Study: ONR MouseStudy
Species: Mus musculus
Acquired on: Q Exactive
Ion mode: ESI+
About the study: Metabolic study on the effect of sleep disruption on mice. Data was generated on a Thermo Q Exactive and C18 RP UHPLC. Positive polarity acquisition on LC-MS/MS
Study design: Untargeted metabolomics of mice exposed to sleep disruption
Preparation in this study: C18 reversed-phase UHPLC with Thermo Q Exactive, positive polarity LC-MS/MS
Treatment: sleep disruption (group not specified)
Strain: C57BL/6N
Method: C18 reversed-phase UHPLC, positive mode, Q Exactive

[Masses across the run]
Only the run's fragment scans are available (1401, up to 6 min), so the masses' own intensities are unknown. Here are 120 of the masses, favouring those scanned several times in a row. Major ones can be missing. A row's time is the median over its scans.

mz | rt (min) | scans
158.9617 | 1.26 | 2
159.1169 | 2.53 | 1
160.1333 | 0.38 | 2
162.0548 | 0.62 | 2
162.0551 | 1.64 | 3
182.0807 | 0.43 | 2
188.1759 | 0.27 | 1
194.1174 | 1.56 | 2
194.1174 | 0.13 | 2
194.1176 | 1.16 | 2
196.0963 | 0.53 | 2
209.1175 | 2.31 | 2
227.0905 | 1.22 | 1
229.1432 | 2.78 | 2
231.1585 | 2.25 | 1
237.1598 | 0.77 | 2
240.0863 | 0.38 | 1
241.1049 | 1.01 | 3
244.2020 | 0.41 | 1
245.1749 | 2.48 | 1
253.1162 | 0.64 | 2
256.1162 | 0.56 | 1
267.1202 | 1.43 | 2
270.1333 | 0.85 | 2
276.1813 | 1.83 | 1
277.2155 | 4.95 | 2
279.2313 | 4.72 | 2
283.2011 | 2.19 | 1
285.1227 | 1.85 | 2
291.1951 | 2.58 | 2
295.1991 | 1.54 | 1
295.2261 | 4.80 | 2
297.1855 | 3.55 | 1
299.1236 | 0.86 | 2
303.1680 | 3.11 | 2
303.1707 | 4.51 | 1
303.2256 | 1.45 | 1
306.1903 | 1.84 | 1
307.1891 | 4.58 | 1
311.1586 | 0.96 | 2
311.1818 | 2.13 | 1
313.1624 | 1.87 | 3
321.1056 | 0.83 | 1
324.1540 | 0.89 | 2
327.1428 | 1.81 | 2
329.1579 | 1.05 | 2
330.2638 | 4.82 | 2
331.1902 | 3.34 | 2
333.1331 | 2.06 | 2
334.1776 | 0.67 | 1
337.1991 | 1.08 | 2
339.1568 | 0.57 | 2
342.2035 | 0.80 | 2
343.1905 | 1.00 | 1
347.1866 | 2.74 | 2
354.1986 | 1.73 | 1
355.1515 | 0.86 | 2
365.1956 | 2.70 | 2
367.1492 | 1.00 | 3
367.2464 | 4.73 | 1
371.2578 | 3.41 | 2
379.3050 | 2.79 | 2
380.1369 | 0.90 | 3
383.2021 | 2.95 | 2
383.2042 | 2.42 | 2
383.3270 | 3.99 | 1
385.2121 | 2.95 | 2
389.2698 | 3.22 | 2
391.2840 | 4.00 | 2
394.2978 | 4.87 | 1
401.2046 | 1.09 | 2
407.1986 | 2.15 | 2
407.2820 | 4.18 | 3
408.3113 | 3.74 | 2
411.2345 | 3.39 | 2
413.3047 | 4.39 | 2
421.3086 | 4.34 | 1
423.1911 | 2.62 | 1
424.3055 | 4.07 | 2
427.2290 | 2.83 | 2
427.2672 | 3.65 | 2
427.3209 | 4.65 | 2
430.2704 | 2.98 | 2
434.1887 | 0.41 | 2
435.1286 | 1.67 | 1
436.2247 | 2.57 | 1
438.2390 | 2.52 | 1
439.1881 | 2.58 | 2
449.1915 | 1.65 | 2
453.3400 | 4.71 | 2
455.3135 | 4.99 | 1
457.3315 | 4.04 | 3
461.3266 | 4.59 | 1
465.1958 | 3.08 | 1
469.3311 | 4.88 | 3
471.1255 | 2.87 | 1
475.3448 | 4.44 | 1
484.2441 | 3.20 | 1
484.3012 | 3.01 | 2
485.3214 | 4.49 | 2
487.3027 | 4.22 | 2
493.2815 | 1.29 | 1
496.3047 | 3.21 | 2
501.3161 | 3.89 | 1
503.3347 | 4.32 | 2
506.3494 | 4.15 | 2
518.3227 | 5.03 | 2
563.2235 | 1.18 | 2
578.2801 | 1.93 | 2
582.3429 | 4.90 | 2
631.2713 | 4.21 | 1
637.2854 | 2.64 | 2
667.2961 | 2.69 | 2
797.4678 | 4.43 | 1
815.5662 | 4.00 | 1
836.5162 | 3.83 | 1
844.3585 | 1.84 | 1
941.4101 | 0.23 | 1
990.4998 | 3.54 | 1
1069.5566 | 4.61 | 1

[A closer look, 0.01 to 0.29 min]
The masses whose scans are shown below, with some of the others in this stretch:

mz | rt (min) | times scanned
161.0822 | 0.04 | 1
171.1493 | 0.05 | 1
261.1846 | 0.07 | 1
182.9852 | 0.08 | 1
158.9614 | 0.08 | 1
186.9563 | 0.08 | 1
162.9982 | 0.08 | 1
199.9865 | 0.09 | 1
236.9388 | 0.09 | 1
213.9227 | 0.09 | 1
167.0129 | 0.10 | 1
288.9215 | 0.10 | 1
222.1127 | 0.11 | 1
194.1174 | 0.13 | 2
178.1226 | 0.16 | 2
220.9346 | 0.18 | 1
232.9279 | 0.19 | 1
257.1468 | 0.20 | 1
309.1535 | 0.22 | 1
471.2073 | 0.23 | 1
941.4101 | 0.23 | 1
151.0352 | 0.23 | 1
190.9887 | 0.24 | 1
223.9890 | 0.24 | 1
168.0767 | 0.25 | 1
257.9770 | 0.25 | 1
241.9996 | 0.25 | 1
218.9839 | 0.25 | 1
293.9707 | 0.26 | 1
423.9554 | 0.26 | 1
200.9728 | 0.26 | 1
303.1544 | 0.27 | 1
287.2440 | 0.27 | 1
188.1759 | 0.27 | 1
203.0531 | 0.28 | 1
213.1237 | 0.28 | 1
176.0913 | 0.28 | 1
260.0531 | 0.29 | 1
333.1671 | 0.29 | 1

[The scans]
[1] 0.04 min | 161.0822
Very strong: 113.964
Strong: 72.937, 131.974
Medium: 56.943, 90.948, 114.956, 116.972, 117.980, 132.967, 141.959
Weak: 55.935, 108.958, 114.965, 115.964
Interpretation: Likely inorganic or metal-containing ion. (p = 0.80)

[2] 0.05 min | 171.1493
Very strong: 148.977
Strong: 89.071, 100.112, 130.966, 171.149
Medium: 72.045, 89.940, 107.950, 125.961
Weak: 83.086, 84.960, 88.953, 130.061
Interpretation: Best ion formula, uncertain: C9H19N2O+. Some main peaks are unassigned, so the spectrum may be mixed.

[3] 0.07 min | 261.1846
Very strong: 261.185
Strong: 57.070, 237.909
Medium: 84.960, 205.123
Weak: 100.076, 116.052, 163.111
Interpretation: Best ion formula, uncertain: C17H25O2+. This scan alone may not settle the call. (p = 0.82).
Annotated peaks: m/z 261.185 precursor; m/z 205.123 C13H17O2+; m/z 163.111 C11H15O+; m/z 57.070 C4H9+

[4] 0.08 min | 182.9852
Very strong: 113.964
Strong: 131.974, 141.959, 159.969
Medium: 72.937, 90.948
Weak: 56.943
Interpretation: Likely inorganic or metal-containing ion. (p = 0.80)

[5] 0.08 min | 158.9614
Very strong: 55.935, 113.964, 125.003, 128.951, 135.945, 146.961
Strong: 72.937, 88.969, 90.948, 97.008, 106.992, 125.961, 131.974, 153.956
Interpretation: Likely salt cluster ion. (p = 0.80)

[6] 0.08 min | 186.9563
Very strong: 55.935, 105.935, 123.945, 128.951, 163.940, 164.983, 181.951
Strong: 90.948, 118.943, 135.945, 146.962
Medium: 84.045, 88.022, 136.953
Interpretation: Likely inorganic or metal-containing ion. (p = 0.80)

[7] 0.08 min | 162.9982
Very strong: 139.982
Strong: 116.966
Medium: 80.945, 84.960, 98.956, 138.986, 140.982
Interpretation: Likely inorganic or metal-containing ion. (p = 0.80)

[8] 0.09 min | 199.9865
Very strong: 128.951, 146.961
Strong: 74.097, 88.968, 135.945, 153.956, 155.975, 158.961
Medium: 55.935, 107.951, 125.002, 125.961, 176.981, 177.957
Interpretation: Likely inorganic or metal-containing ion. (p = 0.80)

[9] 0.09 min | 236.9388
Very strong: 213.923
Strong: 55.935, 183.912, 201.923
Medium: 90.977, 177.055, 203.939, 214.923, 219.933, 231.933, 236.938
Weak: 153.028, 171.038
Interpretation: Likely inorganic or metal-containing ion. (p = 0.80)

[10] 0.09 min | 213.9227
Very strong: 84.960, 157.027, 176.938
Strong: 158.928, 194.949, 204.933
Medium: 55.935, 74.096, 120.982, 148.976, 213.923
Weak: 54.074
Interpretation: Likely inorganic or metal-containing ion. (p = 0.80)

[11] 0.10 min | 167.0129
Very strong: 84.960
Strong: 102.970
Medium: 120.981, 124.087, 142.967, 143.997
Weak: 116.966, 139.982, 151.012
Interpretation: Probably not a sample metabolite as such: calcium adduct ion, CaC5H7N2O2+. (p = 0.86)

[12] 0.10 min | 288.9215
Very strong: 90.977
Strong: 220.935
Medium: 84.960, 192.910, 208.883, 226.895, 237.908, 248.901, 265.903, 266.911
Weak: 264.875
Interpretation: Likely inorganic or metal-containing ion. (p = 0.80)

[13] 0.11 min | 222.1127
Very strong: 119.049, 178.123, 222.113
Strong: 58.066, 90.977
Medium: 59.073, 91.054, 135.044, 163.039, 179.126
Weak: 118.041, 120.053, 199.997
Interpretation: Ion formula C12H16NO3+; adduct and structure open. (p = 1.00).
Annotated peaks: m/z 222.113 precursor; m/z 178.123 C11H16NO+; m/z 163.039 C9H7O3+; m/z 135.044 C8H7O2+; m/z 119.049 C8H7O+; m/z 91.054 C7H7+; m/z 58.066 C3H8N+
Structure candidates for C12H16NO3 [M]+, most likely first: C[N+](C)(C)CC(=O)c1ccc(C(=O)O)cc1 (in silico) 0.09; C[N+](C)(C)C(C(=O)O)C(=O)c1ccccc1 (in silico) 0.07; not listed 0.84

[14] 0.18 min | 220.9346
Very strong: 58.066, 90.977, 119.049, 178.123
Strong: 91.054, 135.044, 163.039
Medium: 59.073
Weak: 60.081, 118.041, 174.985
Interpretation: Unknown.

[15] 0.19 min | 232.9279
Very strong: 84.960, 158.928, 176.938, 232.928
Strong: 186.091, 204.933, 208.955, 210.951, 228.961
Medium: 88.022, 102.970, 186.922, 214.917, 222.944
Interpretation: Likely inorganic or metal-containing ion. (p = 0.80)

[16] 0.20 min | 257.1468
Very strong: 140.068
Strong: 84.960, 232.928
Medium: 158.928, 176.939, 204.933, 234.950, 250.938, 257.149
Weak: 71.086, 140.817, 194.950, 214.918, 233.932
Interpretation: Ion formula C10H22N2NaO4+; adduct and structure open. Some main peaks are unassigned, so the spectrum may be mixed.

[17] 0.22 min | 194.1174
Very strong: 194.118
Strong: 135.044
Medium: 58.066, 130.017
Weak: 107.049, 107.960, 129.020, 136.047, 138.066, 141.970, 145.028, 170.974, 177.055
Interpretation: Ion C11H16NO2+, likely [M+H]+ of C11H15NO2; structure open. This scan alone may not settle the call. (p = 0.91).
Annotated peaks: m/z 194.118 precursor; m/z 135.044 C8H7O2+; m/z 107.049 C7H7O+; m/z 58.066 C3H8N+
Structure candidates for C11H15NO2 [M+H]+, most likely first: Butyl 4-aminobenzoate, CCCCOC(=O)c1ccc(N)cc1 0.24; CNC(C)Cc1cccc(C(=O)O)c1 (in silico) 0.03; not listed 0.73

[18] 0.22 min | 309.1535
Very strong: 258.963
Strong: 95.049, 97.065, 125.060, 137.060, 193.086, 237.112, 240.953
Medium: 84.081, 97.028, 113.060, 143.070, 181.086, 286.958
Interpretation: By mass alone: 113.060 C6H9O2+, 97.065 C6H9O+, 95.049 C6H7O+, 84.081 C5H10N+. Commonly read as 84.081 (lysine or pipecolate immonium), though other structures fit.

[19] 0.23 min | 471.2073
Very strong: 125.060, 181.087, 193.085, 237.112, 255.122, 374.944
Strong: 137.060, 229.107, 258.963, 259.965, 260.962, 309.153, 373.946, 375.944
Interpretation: Precursor loses C6H10O5 to 309.153. By mass alone: 125.060 C7H9O2+.

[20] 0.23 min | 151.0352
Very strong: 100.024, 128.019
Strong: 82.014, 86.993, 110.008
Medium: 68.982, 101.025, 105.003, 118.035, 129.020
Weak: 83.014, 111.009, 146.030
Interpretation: Probably not a sample metabolite as such: magnesium adduct ion, MgC5H7N2O2+. (p = 0.79)

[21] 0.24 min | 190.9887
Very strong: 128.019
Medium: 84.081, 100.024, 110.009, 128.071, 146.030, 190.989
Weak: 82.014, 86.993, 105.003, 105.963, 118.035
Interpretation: Likely inorganic or metal-containing ion. This scan alone may not settle the call. (p = 0.57)

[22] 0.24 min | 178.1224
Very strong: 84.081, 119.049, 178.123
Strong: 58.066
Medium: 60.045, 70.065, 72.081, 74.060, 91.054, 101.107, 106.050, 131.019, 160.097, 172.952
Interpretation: Ion formula C11H16NO+; adduct and structure open. (p = 0.99).
Annotated peaks: m/z 178.123 precursor; m/z 119.049 C8H7O+; m/z 91.054 C7H7+; m/z 84.081 C5H10N+; m/z 74.060 C3H8NO+; m/z 72.081 C4H10N+; m/z 70.065 C4H8N+; m/z 60.045 C2H6NO+; m/z 58.066 C3H8N+

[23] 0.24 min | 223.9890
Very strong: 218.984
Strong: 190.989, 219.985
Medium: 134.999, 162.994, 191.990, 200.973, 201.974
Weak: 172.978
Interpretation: Likely metal adduct ion. (p = 0.58)

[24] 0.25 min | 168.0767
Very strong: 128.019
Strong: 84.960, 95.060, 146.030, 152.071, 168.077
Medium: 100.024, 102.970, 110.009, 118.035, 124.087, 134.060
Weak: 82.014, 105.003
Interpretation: Ion formula C7H10N3O2+; adduct and structure open. Some main peaks are unassigned, so the spectrum may be mixed.

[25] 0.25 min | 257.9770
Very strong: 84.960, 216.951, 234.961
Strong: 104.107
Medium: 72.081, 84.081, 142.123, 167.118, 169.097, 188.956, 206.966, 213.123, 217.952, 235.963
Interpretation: Not annotated.

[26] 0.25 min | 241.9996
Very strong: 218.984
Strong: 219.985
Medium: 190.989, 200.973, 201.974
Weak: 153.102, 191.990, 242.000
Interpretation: Likely inorganic or metal-containing ion. (p = 0.80)

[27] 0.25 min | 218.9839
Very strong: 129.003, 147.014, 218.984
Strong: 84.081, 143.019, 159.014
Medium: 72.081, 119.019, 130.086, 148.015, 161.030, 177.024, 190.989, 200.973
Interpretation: Best ion formula, uncertain: C7H4N2NaO3S+. The call may need more than this one scan. Some main peaks are unassigned, so the spectrum may be mixed.

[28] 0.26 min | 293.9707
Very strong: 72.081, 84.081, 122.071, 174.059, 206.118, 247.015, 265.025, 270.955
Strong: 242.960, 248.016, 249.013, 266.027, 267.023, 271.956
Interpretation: By mass alone: 84.081 C5H10N+, 72.081 C4H10N+. Commonly read as 84.081 (lysine or pipecolate immonium), though other structures fit.

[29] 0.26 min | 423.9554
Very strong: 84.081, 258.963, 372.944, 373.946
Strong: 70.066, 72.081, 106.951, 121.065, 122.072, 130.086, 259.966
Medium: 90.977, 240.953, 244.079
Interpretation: By mass alone: 130.086 C6H12NO2+, 121.065 C8H9O+, 84.081 C5H10N+, 72.081 C4H10N+, 70.066 C4H8N+. Commonly read as 84.081 (lysine or pipecolate immonium), 70.066 (proline immonium), though other structures fit.

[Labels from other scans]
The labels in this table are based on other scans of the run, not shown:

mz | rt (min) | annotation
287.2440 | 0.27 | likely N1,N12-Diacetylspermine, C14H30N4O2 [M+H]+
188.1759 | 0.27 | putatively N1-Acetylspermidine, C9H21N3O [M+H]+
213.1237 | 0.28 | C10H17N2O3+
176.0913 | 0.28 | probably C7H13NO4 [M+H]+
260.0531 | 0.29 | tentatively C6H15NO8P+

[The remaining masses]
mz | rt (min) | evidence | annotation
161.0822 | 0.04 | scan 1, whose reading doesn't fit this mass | not assigned
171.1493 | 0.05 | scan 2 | tentatively C9H19N2O+ (the spectrum may be mixed)
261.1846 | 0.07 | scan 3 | tentatively C17H25O2+
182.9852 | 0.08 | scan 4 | probably an inorganic or metal-containing ion
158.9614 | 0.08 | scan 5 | probably a salt cluster ion
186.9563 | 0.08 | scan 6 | probably an inorganic or metal-containing ion
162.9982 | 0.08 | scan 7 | probably an inorganic or metal-containing ion
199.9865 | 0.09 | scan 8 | probably an inorganic or metal-containing ion
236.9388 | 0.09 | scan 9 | probably an inorganic or metal-containing ion
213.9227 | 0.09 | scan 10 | probably an inorganic or metal-containing ion
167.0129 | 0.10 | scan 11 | probably a calcium adduct ion
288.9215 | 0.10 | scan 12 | probably an inorganic or metal-containing ion
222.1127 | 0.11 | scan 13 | C12H16NO3+
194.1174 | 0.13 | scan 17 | probably C11H15NO2 [M+H]+
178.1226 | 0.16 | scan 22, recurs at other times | C11H16NO+ (perhaps background, or a peak's tail)
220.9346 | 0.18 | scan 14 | not assigned
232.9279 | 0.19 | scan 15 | probably an inorganic or metal-containing ion
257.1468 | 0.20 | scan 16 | probably C10H22N2NaO4+ (the spectrum may be mixed)
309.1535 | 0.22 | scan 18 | not assigned
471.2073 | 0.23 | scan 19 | not assigned
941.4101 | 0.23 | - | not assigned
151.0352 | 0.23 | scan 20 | probably a magnesium adduct ion
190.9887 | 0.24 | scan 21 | probably an inorganic or metal-containing ion
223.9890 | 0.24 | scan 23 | probably a metal adduct ion
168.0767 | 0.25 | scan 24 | probably C7H10N3O2+ (the spectrum may be mixed)
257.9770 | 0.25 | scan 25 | not assigned
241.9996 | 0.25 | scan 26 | probably an inorganic or metal-containing ion
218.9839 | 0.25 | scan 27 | tentatively C7H4N2NaO3S+ (the spectrum may be mixed)
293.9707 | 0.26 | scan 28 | not assigned
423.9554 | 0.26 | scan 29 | not assigned
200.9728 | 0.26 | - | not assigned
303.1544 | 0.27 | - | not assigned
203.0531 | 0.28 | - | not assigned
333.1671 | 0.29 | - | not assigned